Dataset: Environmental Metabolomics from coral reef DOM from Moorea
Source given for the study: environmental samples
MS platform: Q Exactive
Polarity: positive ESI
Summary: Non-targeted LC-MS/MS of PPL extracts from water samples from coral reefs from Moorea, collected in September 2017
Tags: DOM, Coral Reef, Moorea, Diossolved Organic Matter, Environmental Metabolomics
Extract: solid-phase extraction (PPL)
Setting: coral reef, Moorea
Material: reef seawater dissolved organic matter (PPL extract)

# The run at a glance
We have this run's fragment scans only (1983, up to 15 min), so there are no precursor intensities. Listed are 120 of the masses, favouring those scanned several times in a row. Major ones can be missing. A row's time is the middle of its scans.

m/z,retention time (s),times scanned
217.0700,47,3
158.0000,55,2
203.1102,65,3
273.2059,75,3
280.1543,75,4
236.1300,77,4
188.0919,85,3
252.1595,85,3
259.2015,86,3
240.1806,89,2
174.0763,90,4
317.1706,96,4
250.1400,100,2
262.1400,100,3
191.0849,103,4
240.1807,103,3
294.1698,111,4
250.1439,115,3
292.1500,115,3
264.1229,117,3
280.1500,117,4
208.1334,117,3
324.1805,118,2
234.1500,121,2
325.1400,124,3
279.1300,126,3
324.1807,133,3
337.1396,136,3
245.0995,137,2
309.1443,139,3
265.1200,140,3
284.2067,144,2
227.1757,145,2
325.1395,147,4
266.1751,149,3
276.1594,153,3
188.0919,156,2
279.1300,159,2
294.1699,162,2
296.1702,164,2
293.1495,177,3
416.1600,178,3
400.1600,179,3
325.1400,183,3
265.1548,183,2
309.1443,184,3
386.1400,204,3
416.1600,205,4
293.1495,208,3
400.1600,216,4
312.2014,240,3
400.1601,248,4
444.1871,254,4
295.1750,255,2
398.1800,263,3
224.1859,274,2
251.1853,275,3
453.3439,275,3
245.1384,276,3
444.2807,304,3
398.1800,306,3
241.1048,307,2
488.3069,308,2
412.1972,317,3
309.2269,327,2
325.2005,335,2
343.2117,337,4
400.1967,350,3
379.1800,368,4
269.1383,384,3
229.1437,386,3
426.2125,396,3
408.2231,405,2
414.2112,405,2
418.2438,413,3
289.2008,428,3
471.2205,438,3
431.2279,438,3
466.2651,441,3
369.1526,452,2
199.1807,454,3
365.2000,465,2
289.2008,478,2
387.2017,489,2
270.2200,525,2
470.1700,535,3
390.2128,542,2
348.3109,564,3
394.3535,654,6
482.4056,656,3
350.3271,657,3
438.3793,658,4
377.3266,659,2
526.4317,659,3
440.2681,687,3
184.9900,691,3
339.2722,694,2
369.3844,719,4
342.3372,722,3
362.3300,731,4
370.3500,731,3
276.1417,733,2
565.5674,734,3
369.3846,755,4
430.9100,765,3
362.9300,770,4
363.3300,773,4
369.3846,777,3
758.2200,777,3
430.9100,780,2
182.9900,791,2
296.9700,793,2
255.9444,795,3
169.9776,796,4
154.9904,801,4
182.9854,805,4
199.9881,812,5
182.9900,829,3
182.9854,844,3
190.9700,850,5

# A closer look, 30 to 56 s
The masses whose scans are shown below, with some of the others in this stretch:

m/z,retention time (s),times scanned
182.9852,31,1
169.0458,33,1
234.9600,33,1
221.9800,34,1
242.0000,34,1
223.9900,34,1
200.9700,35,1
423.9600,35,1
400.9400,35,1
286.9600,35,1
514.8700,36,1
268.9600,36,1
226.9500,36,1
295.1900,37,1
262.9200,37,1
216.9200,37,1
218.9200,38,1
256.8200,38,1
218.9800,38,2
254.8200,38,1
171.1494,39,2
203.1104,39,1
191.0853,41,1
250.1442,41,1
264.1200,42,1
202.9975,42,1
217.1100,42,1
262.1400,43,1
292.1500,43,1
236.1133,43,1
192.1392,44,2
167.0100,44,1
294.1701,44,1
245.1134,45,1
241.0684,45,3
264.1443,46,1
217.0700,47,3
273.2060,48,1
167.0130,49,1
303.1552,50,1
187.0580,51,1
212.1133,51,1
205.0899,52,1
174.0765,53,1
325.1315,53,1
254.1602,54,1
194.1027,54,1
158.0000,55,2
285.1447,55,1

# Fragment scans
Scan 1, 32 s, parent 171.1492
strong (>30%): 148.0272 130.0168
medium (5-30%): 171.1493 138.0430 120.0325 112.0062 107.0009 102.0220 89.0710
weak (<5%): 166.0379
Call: Ion formula probably C9H19N2O+. A better scan would help confirm this. Much of the strong signal is not assigned to this ion.

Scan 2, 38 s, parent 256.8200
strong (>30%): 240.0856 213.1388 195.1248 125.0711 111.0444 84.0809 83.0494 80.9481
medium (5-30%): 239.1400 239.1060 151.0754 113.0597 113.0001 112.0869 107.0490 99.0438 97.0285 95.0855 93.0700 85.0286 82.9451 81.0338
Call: Reads as inorganic or metal-containing ion. A better scan would help confirm this. Confidence 0.75.

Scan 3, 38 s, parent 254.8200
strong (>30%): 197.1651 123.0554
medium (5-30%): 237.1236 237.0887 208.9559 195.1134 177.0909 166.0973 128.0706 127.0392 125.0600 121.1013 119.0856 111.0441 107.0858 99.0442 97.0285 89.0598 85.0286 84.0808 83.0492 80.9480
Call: Reads as inorganic or metal-containing ion. A better scan would help confirm this. Confidence 0.77.

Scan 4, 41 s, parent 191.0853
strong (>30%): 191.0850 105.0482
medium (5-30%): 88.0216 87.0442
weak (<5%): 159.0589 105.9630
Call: Likely formula C7H14N2O2S ([M+H]+, ion C7H15N2O2S+). Confidence 0.87. Class: Carboxylic acids and derivatives.

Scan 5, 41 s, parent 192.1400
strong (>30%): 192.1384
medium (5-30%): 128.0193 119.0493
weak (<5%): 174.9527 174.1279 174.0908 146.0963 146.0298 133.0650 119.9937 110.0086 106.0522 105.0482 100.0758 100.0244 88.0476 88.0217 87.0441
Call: Fragment formulas: 133.0650 C9H9O+, 119.0493 C8H7O+. Ion formula C12H18NO+; adduct and structure open.

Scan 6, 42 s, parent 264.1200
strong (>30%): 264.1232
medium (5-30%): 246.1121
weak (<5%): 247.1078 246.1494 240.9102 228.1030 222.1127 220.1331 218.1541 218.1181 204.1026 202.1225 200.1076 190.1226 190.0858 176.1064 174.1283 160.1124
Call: No formula scored well. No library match.

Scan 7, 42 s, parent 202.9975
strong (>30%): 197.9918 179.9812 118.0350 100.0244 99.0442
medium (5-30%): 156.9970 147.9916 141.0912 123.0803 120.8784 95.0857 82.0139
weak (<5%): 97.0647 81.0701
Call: Reads as magnesium adduct ion (MgC4H7N2O4S+). Confidence 0.50.

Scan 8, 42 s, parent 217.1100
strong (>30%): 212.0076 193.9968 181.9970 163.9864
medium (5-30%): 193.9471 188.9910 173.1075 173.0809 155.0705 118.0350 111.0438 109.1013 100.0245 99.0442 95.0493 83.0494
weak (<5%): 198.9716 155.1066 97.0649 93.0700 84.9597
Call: Small ions: 173.1075 C11H13N2+, 109.1013 C8H13+, 95.0493 C6H7O+, 83.0494 C5H7O+. No formula scored well. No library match.

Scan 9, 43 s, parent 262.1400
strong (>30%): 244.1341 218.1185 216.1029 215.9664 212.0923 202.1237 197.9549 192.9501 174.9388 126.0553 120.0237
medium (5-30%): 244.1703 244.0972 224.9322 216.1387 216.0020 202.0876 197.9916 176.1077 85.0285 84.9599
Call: Small ions: 126.0553 C6H8NO2+, 85.0285 C4H5O2+. No formula scored well. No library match.

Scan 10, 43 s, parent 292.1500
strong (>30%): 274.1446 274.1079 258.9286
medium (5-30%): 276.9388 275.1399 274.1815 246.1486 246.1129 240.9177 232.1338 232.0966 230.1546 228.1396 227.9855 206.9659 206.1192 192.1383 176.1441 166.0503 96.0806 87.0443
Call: Small ions: 96.0806 C6H10N+, 87.0443 C4H7O2+. No formula scored well. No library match.

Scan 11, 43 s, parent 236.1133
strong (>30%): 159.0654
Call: [M+NH4]+ of C9H14O6, probably triacetin, CC(=O)OCC(COC(C)=O)OC(C)=O. Confidence 0.81.
Chance of each structure for C9H14O6 [M+NH4]+:
- triacetin, CC(=O)OCC(COC(C)=O)OC(C)=O: 81%
- 1,1-diacetyloxypropan-2-yl acetate, CC(=O)OC(C)C(OC(C)=O)OC(C)=O: 4%
- other: 15%

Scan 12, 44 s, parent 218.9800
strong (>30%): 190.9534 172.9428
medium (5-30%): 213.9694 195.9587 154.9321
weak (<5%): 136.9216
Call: Reads as inorganic or metal-containing ion. Confidence 0.80.

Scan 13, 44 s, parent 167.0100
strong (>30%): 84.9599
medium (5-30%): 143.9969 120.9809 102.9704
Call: Reads as calcium adduct ion (CaC3H8N2O2Na+). Confidence 0.86.

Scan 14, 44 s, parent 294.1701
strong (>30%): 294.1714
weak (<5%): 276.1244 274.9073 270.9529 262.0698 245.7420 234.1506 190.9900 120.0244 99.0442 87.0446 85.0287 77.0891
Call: Ion formula C16H24NO4+; adduct and structure open. A better scan would help confirm this.

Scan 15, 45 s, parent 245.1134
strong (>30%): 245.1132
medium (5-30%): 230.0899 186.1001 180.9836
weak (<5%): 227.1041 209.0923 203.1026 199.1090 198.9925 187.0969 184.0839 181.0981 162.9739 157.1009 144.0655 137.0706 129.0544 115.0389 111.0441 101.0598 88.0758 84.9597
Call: Neutral losses: 2 H2O to 209.0923, C2H2O to 203.1026, CH2O2 to 199.1090. Assigned ions: 209.0923 C10H13N2O3+, 144.0655 C6H10NO3+, 111.0441 C6H7O2+. [M+H]+ of C10H16N2O5; best candidate, uncertain: Palythine, COC1=C(NCC(=O)O)CC(O)(CO)CC1=N. Confidence 0.53.
Chance of each structure for C10H16N2O5 [M+H]+:
- Palythine, COC1=C(NCC(=O)O)CC(O)(CO)CC1=N: 53%
- other: 47%

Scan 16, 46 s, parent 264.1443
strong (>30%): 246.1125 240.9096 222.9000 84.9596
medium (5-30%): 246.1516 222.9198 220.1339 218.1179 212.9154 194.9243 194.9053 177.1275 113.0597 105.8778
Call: Reads as inorganic or metal-containing ion. Confidence 0.80.

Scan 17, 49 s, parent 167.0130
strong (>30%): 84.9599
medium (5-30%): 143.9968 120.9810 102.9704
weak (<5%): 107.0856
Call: Reads as inorganic or metal-containing ion. Confidence 0.80.

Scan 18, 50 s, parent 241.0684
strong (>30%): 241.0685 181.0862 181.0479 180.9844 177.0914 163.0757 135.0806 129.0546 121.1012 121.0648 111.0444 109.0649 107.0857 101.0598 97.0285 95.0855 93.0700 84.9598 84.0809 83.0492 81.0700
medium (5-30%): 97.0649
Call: Neutral losses: C2H4O2 to 181.0479. Small ions: 129.0546 C6H9O3+, 111.0444 C6H7O2+, 101.0598 C5H9O2+, 97.0285 C5H5O2+, 83.0492 C5H7O+. No formula scored well. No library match.

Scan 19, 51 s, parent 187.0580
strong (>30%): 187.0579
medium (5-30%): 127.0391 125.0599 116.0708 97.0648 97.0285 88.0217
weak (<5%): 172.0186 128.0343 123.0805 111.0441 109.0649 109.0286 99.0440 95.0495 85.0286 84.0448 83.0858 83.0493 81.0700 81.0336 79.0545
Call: Fragments: 127.0391 C6H7O3+, 111.0441 C6H7O2+, 97.0285 C5H5O2+. Likely formula C6H12O5 ([M+Na]+, ion C6H12NaO5+).

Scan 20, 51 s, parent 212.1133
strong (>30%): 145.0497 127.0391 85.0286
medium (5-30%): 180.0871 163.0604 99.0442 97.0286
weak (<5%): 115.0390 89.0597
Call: Fragments: 127.0391 C6H7O3+, 85.0286 C4H5O2+. Tentatively Methyl beta-galactoside, COC1OC(CO)C(O)C(O)C1O or a related isomer (C7H14O6, [M+NH4]+). Confidence 0.51. Class: Organooxygen compounds.

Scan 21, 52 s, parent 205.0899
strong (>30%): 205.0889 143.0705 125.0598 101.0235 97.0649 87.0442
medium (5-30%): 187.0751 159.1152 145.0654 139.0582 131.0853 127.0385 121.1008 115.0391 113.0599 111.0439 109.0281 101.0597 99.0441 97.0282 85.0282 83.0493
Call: Fragment formulas: 125.0598 C7H9O2+, 101.0235 C4H5O3+, 97.0649 C6H9O+. Likely formula C9H17O3S ([M]+, ion C9H17O3S+). Confidence 0.77.

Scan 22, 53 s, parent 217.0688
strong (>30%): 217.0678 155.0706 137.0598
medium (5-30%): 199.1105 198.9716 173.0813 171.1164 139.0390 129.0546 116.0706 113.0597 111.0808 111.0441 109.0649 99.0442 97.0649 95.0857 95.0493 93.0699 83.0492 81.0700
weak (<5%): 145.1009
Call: Fragment formulas: 129.0546 C6H9O3+, 113.0597 C6H9O2+, 111.0441 C6H7O2+, 109.0649 C7H9O+, 95.0493 C6H7O+, 83.0492 C5H7O+. Likely formula C7H14O6 ([M+Na]+, ion C7H14NaO6+).

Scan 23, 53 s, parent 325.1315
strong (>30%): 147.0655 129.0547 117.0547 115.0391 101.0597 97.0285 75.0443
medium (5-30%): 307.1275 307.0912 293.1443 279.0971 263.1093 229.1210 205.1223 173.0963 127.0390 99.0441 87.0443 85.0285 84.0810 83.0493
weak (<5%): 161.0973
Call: Small ions: 129.0547 C6H9O3+, 117.0547 C5H9O3+, 101.0597 C5H9O2+, 97.0285 C5H5O2+, 75.0443 C3H7O2+. Tentative formulas, best first: C15H22N2O4P+ 0.37; C13H25O7S+ 0.15. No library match.

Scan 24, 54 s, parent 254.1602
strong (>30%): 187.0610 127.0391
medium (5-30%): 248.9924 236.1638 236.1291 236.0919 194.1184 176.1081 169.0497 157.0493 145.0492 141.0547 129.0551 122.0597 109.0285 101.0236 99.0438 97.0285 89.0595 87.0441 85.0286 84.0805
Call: Ion formula probably C10H24NO6+. This spectrum alone may not be enough to confirm it. Confidence 0.59.
Chance of each structure for C10H20O6 [M+NH4]+:
- O=CCOCCOCCOCCOCCO: 13%
- OCCOCCOCCOCC1OCCO1 (in silico): 5%
- other: 82%

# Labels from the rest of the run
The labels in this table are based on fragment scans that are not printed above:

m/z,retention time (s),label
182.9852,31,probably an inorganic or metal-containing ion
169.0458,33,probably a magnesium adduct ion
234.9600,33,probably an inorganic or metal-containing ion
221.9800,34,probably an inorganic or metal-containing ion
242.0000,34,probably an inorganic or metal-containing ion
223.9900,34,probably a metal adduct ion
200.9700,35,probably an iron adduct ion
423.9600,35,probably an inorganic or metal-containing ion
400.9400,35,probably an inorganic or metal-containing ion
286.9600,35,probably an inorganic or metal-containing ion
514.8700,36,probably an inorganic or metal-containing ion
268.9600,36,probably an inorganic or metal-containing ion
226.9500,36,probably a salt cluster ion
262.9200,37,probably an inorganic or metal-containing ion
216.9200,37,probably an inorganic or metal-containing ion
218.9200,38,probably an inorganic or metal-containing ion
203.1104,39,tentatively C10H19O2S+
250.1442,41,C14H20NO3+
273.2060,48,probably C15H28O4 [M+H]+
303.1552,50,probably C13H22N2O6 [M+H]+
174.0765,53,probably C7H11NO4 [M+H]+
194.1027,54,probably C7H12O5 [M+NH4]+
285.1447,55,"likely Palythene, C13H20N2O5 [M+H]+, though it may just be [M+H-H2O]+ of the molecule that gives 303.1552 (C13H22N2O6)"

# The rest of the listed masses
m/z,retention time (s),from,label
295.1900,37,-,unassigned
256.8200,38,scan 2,probably an inorganic or metal-containing ion
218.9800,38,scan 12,probably an inorganic or metal-containing ion
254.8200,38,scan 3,probably an inorganic or metal-containing ion
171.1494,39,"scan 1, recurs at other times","tentatively C9H19N2O+ (the spectrum may be mixed) (perhaps background, or a peak's tail)"
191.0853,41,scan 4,probably C7H14N2O2S [M+H]+
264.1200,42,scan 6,unassigned
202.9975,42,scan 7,probably a magnesium adduct ion
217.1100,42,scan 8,unassigned
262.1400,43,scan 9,unassigned
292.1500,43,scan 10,unassigned
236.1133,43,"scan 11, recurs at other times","likely triacetin, C9H14O6 [M+NH4]+ (perhaps background, or a peak's tail)"
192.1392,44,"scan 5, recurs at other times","probably C12H18NO+ (perhaps background, or a peak's tail)"
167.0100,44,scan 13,probably a calcium adduct ion
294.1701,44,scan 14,probably C16H24NO4+
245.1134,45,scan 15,"tentatively Palythine, C10H16N2O5 [M+H]+"
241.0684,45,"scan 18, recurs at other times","unassigned (perhaps background, or a peak's tail)"
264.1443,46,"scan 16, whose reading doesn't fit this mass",unassigned
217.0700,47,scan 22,probably C7H14O6 [M+Na]+
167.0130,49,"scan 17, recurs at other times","probably an inorganic or metal-containing ion (perhaps background, or a peak's tail)"
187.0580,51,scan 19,probably C6H12O5 [M+Na]+
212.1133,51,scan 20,"tentatively Methyl beta-galactoside or an isomer, C7H14O6 [M+NH4]+"
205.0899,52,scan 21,probably C9H17O3S [M]+
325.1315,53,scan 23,unassigned
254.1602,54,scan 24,tentatively C10H24NO6+
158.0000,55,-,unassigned